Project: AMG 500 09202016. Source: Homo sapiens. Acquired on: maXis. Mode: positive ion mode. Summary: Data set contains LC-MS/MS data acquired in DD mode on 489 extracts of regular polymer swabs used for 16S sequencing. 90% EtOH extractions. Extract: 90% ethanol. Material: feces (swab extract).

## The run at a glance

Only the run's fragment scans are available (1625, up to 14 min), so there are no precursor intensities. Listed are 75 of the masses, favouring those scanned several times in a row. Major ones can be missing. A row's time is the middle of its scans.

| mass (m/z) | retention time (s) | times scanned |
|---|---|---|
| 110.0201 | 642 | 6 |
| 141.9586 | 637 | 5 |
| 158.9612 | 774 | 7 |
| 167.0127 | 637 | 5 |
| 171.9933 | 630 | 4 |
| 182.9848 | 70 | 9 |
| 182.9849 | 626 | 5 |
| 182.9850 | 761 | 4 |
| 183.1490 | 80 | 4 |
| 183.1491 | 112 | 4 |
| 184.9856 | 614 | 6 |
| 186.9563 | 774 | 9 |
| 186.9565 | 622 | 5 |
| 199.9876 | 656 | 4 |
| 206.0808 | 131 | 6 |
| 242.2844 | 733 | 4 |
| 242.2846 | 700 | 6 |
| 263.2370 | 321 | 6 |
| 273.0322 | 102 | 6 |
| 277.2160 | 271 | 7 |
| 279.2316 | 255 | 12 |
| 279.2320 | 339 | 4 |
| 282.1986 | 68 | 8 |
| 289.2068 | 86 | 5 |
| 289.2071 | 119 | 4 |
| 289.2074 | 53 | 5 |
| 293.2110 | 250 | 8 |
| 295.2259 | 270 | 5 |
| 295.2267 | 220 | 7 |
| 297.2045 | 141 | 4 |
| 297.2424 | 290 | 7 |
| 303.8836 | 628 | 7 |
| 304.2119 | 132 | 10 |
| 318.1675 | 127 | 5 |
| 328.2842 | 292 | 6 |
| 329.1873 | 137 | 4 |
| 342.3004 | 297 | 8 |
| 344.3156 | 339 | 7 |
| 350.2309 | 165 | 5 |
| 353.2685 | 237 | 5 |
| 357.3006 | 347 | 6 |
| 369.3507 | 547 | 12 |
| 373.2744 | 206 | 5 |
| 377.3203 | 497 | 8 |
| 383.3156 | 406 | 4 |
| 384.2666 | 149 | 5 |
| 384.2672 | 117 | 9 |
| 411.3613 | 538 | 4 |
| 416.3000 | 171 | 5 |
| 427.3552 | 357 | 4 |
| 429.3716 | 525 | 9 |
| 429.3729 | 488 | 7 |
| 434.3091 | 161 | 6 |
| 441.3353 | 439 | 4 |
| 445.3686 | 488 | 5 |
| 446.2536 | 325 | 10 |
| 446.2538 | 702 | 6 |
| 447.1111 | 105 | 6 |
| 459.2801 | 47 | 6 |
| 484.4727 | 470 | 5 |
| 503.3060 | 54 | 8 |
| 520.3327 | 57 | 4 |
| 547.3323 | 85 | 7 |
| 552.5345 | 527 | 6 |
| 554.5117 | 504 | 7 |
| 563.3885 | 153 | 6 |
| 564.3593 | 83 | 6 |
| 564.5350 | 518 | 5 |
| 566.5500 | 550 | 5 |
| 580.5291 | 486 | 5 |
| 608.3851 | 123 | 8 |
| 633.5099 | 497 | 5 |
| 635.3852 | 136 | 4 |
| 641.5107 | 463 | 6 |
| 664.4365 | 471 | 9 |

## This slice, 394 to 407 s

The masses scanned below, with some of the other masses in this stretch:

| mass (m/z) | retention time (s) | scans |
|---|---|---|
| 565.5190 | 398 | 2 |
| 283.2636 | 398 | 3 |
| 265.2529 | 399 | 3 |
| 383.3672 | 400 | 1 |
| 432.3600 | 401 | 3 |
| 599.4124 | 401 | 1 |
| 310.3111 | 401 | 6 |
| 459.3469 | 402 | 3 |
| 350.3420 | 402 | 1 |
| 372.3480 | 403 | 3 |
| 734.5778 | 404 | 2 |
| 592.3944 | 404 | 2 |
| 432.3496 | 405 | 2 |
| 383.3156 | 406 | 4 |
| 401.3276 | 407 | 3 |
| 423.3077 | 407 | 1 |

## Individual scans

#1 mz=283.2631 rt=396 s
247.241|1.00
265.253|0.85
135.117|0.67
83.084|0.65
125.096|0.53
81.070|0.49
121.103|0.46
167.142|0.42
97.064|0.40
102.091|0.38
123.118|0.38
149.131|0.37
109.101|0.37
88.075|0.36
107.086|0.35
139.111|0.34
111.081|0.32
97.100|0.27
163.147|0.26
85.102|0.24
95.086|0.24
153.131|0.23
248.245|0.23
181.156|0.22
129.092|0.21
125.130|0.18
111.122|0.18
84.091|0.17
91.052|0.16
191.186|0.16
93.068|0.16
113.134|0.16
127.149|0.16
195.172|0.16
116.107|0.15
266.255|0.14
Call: C18H35O2+; most likely C18H34O2 as [M+H]+. No structure assigned. (p = 0.85).
Peaks:
m/z 265.253 C18H33O+ (H2O lost)
m/z 247.241 C18H31+ (2 H2O lost)
m/z 167.142 C11H19O+
m/z 139.111 C9H15O+
m/z 135.117 C10H15+
m/z 127.149 C9H19+
m/z 125.096 C8H13O+
m/z 111.081 C7H11O+
m/z 109.101 C8H13+
m/z 107.086 C8H11+
m/z 97.100 C7H13+
m/z 97.064 C6H9O+
m/z 95.086 C7H11+
m/z 85.102 C6H13+
m/z 83.084 C6H11+
m/z 81.070 C6H9+

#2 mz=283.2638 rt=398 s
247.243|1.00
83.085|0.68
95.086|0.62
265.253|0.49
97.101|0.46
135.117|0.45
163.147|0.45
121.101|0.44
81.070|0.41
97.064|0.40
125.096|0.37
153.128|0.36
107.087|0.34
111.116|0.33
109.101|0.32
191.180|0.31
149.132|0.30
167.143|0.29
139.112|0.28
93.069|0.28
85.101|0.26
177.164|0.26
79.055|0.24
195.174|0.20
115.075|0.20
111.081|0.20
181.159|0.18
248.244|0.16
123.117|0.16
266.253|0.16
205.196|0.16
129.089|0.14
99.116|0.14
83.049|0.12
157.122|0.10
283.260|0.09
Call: Ion formula C18H35O2+; adduct and structure open. (p = 1.00).
Peaks:
m/z 283.260 C18H35O2+ (precursor)
m/z 265.253 C18H33O+ (H2O lost)
m/z 247.243 C18H31+ (2 H2O lost)
m/z 205.196 C15H25+
m/z 195.174 C13H23O+ (C5H12O lost)
m/z 181.159 C12H21O+
m/z 167.143 C11H19O+
m/z 157.122 C9H17O2+
m/z 153.128 C10H17O+
m/z 149.132 C11H17+
m/z 139.112 C9H15O+
m/z 135.117 C10H15+
m/z 125.096 C8H13O+
m/z 123.117 C9H15+
m/z 121.101 C9H13+
m/z 115.075 C6H11O2+
m/z 111.116 C8H15+
m/z 111.081 C7H11O+
m/z 109.101 C8H13+
m/z 99.116 C7H15+
m/z 97.101 C7H13+
m/z 97.064 C6H9O+
m/z 95.086 C7H11+
m/z 93.069 C7H9+
m/z 85.101 C6H13+
m/z 83.085 C6H11+
m/z 83.049 C5H7O+
m/z 81.070 C6H9+
m/z 79.055 C6H7+

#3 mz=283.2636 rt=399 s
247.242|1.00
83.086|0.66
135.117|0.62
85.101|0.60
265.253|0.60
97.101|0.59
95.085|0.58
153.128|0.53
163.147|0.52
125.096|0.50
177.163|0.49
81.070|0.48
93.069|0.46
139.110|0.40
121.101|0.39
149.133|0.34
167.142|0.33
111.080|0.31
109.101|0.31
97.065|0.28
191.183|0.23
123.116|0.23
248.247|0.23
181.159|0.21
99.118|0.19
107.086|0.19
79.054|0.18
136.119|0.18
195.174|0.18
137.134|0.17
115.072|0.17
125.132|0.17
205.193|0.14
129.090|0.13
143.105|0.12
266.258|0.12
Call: Ion formula C18H35O2+; adduct and structure open. (p = 1.00).
Peaks:
m/z 265.253 C18H33O+ (H2O lost)
m/z 247.242 C18H31+ (2 H2O lost)
m/z 205.193 C15H25+
m/z 195.174 C13H23O+ (C5H12O lost)
m/z 181.159 C12H21O+
m/z 167.142 C11H19O+
m/z 153.128 C10H17O+
m/z 149.133 C11H17+
m/z 135.117 C10H15+
m/z 129.090 C7H13O2+
m/z 125.132 C9H17+
m/z 125.096 C8H13O+
m/z 123.116 C9H15+
m/z 121.101 C9H13+
m/z 111.080 C7H11O+
m/z 109.101 C8H13+
m/z 107.086 C8H11+
m/z 99.118 C7H15+
m/z 97.101 C7H13+
m/z 97.065 C6H9O+
m/z 95.085 C7H11+
m/z 93.069 C7H9+
m/z 85.101 C6H13+
m/z 83.086 C6H11+
m/z 81.070 C6H9+
m/z 79.054 C6H7+

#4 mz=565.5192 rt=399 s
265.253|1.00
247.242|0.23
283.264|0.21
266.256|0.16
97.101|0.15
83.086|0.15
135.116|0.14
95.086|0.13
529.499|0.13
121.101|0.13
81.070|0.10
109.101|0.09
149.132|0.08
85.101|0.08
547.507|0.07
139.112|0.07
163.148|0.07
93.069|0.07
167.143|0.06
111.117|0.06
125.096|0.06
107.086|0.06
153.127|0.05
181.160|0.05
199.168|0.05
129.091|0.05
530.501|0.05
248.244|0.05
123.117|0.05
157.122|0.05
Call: Comes out with scan 1, and together they fit one molecule, C18H34O2, as [M+H]+ there and [2M+H]+ here. The ion is then C36H69O4+.
Peaks:
m/z 547.507 C36H67O3+ (H2O lost)
m/z 529.499 C36H65O2+ (2 H2O lost)
m/z 283.264 C18H35O2+
m/z 265.253 C18H33O+
m/z 247.242 C18H31+
m/z 199.168 C12H23O2+
m/z 181.160 C12H21O+
m/z 167.143 C11H19O+
m/z 163.148 C12H19+
m/z 157.122 C9H17O2+
m/z 153.127 C10H17O+
m/z 149.132 C11H17+
m/z 139.112 C9H15O+
m/z 135.116 C10H15+
m/z 129.091 C7H13O2+
m/z 125.096 C8H13O+
m/z 123.117 C9H15+
m/z 121.101 C9H13+
m/z 111.117 C8H15+
m/z 109.101 C8H13+
m/z 107.086 C8H11+
m/z 97.101 C7H13+
m/z 95.086 C7H11+
m/z 93.069 C7H9+
m/z 85.101 C6H13+
m/z 83.086 C6H11+
m/z 81.070 C6H9+

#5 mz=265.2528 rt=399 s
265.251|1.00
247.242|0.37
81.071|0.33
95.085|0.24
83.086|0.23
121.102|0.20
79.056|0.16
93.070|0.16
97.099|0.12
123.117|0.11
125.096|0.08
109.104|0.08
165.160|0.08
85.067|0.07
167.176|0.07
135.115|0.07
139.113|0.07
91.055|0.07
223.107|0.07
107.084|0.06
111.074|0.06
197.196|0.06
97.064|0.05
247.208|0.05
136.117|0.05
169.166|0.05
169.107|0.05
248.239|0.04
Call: Elutes with scan 1, and the two masses fit one molecule, C18H34O2, as [M+H]+ there and [M+H-H2O]+ here. The ion is then C18H33O+.
Peaks:
m/z 265.251 C18H33O+ (precursor)
m/z 247.242 C18H31+ (H2O lost)
m/z 125.096 C8H13O+
m/z 123.117 C9H15+
m/z 121.102 C9H13+
m/z 97.064 C6H9O+
m/z 95.085 C7H11+
m/z 93.070 C7H9+
m/z 91.055 C7H7+
m/z 83.086 C6H11+
m/z 81.071 C6H9+

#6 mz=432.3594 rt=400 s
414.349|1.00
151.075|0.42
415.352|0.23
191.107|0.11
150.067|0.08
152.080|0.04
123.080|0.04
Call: Mass differences fit H2O to 414.349. Candidate ion formulas, none certain: C26H46N3O2+ 0.75. The first would be C26H45N3O2 as [M+H]+. Under C26H46N3O2+: assigned ions: 414.349 C26H44N3O+, 191.107 C12H15O2+, 151.075 C9H11O2+, 123.080 C8H11O+. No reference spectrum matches.

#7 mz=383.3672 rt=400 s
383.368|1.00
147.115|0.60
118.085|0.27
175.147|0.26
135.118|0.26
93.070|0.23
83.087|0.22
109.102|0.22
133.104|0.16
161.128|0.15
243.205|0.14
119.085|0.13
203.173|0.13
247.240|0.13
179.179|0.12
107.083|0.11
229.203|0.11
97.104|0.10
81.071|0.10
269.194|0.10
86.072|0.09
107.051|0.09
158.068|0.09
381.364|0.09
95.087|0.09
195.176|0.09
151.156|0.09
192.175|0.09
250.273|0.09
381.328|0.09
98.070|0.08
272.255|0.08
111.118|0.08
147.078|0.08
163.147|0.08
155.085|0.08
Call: By mass alone: 163.147 C12H19+, 155.085 C12H11+, 111.118 C8H15+, 93.070 C7H9+. No confident formula. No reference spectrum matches.

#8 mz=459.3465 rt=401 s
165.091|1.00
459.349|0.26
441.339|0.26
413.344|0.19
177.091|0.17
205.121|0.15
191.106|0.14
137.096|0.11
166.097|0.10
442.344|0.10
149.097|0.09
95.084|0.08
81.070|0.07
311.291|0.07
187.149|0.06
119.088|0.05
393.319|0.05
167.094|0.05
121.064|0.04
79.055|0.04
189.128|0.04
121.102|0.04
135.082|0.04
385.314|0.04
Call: C29H47O4+; most likely C29H46O4 as [M+H]+. No structure assigned. (p = 0.81).
Peaks:
m/z 459.349 C29H47O4+ (precursor)
m/z 205.121 C13H17O2+
m/z 191.106 C12H15O2+
m/z 189.128 C13H17O+
m/z 177.091 C11H13O2+
m/z 166.097 C10H14O2+•
m/z 165.091 C10H13O2+
m/z 137.096 C9H13O+
m/z 121.064 C8H9O+
m/z 81.070 C6H9+
m/z 79.055 C6H7+

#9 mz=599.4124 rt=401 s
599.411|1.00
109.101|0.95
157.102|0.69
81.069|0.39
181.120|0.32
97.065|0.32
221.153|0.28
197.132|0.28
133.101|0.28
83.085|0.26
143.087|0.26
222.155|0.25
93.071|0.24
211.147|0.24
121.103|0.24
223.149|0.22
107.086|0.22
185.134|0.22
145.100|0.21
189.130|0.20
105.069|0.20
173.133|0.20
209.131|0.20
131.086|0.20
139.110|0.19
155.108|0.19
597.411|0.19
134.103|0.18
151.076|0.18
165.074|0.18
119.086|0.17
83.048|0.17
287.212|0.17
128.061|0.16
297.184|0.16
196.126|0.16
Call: By mass alone: 173.133 C13H17+, 157.102 C12H13+, 133.101 C10H13+, 131.086 C10H11+, 119.086 C9H11+, 109.101 C8H13+, 107.086 C8H11+, 105.069 C8H9+, 97.065 C6H9O+, 93.071 C7H9+, 83.085 C6H11+. No confident formula. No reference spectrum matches.

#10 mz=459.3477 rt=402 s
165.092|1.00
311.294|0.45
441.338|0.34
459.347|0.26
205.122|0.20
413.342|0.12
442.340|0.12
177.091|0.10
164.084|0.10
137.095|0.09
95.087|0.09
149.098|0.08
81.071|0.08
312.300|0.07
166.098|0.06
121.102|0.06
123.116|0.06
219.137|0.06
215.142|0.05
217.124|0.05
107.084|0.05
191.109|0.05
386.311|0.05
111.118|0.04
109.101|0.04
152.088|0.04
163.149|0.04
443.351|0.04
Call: Ion formula C29H47O4+; adduct and structure open. (p = 0.99).
Peaks:
m/z 459.347 C29H47O4+ (precursor)
m/z 441.338 C29H45O3+ (H2O lost)
m/z 413.342 C28H45O2+ (CH2O2 lost)
m/z 311.294 C20H39O2+
m/z 219.137 C14H19O2+
m/z 215.142 C15H19O+
m/z 205.122 C13H17O2+
m/z 177.091 C11H13O2+
m/z 165.092 C10H13O2+
m/z 164.084 C10H12O2+•
m/z 137.095 C9H13O+
m/z 123.116 C9H15+
m/z 109.101 C8H13+

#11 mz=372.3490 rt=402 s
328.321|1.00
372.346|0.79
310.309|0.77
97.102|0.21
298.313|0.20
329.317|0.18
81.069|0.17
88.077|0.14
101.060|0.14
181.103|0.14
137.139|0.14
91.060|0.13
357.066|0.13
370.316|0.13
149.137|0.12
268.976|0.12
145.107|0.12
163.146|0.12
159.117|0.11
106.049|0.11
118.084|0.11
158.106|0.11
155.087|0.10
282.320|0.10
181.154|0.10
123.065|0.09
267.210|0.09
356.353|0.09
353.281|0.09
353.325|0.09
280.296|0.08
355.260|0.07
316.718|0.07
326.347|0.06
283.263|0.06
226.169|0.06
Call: Tentative composition C22H46NO3+. A better scan would help confirm this. (p = 0.89).
Peaks:
m/z 372.346 C22H46NO3+ (precursor)
m/z 328.321 C20H42NO2+ (C2H4O lost)
m/z 310.309 C20H40NO+ (C2H6O2 lost)
m/z 283.263 C18H35O2+ (C4H11NO lost)
m/z 159.117 C12H15+
m/z 106.049 C3H8NO3+
m/z 101.060 C5H9O2+
m/z 88.077 C4H10NO+
m/z 81.069 C6H9+

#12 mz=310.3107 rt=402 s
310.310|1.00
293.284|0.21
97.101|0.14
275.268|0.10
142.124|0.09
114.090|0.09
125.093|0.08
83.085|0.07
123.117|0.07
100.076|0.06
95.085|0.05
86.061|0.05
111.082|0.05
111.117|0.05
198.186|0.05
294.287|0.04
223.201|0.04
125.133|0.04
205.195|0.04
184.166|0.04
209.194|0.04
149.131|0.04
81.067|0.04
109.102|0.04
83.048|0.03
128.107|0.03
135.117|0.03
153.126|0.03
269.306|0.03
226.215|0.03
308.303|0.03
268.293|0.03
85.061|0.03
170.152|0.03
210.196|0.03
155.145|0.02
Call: Tentatively the lipid FA 20:1 amide (C20H39NO, [M+H]+). (p = 0.64).
Peaks:
m/z 293.284 C20H37O+ (NH3 lost)
m/z 226.215 C14H28NO+ (C6H12 lost)
m/z 198.186 C12H24NO+
m/z 170.152 C10H20NO+
m/z 135.117 C10H15+
m/z 128.107 C7H14NO+
m/z 125.133 C9H17+
m/z 123.117 C9H15+
m/z 114.090 C6H12NO+
m/z 111.117 C8H15+
m/z 100.076 C5H10NO+
m/z 97.101 C7H13+
m/z 95.085 C7H11+
m/z 86.061 C4H8NO+
m/z 83.085 C6H11+
m/z 83.048 C5H7O+

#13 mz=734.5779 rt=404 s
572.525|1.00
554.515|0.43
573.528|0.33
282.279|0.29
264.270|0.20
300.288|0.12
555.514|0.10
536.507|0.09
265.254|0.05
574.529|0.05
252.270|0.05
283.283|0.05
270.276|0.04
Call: C40H80NO10+; most likely C40H79NO10 as [M+H]+. No structure assigned. (p = 0.99).
Peaks:
m/z 572.525 C34H70NO5+
m/z 555.514 C38H67O2+
m/z 554.515 C34H68NO4+
m/z 300.288 C18H38NO2+
m/z 282.279 C18H36NO+
m/z 265.254 C18H33O+
m/z 264.270 C18H34N+

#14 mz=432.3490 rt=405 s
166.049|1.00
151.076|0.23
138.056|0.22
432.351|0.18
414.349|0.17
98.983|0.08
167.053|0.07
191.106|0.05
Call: C27H46NO3+; most likely C27H45NO3 as [M+H]+. No structure assigned. A better scan would help confirm this. (p = 0.89).
Candidates for C27H45NO3 [M+H]+, with the chance of each:
Cc1cc(O)c(N=O)c2c1OC(C)(CCCC(C)CCCC(C)CCCC(C)C)CC2, p=0.09
N-Stearoyl phenylalanine, CCCCCCCCCCCCCCCCCC(=O)NC(Cc1ccccc1)C(=O)O, p=0.03
not listed, p=0.88
Peaks:
m/z 432.351 C27H46NO3+ (precursor)
m/z 191.106 C12H15O2+
m/z 166.049 C8H8NO3+
m/z 151.076 C9H11O2+

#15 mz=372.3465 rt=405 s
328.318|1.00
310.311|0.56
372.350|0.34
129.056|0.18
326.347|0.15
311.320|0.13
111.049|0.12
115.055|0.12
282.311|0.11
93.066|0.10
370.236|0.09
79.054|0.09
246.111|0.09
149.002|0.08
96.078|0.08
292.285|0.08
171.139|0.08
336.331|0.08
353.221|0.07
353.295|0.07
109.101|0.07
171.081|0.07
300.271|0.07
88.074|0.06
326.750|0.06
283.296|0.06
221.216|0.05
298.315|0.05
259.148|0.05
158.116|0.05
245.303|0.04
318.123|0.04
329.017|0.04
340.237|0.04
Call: Ion formula C22H46NO3+; adduct and structure open. (p = 0.91).
Peaks:
m/z 372.350 C22H46NO3+ (precursor)
m/z 328.318 C20H42NO2+ (C2H4O lost)
m/z 310.311 C20H40NO+ (C2H6O2 lost)
m/z 171.139 C10H19O2+
m/z 158.116 C8H16NO2+
m/z 109.101 C8H13+
m/z 79.054 C6H7+

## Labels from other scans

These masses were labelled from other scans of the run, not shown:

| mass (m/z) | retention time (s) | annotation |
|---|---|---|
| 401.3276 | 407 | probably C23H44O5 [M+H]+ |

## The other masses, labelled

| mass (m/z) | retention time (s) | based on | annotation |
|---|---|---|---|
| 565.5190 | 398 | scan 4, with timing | probably [2M+H]+ of the molecule that gives 283.2636 (C18H34O2) |
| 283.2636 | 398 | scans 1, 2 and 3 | probably C18H34O2 [M+H]+ |
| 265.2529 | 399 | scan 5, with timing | probably [M+H-H2O]+ of the molecule that gives 283.2636 (C18H34O2) |
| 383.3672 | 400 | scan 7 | unknown |
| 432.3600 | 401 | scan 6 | unknown |
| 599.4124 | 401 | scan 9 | unknown |
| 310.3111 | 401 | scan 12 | tentatively FA 20:1 amide, C20H39NO [M+H]+ |
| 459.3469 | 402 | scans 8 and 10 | probably C29H46O4 [M+H]+ |
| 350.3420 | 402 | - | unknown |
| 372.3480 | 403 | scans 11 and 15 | tentatively C22H46NO3+ |
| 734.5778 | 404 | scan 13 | probably C40H79NO10 [M+H]+ |
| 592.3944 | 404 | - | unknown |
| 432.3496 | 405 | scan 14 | probably C27H45NO3 [M+H]+ |
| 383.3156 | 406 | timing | probably [M+H-H2O]+ of the molecule that gives 401.3276 (C23H44O5) |
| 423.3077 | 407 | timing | probably [M+Na]+ of the molecule that gives 401.3276 (C23H44O5) |

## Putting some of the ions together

- At 398 s, 3 masses probably come from one molecule, C18H34O2: 283.2636 [M+H]+, 265.2529 [M+H-H2O]+ and 565.5190 [2M+H]+.
- At 407 s, 3 masses probably come from one molecule, C23H44O5: 401.3276 [M+H]+, 423.3077 [M+Na]+ and 383.3156 [M+H-H2O]+.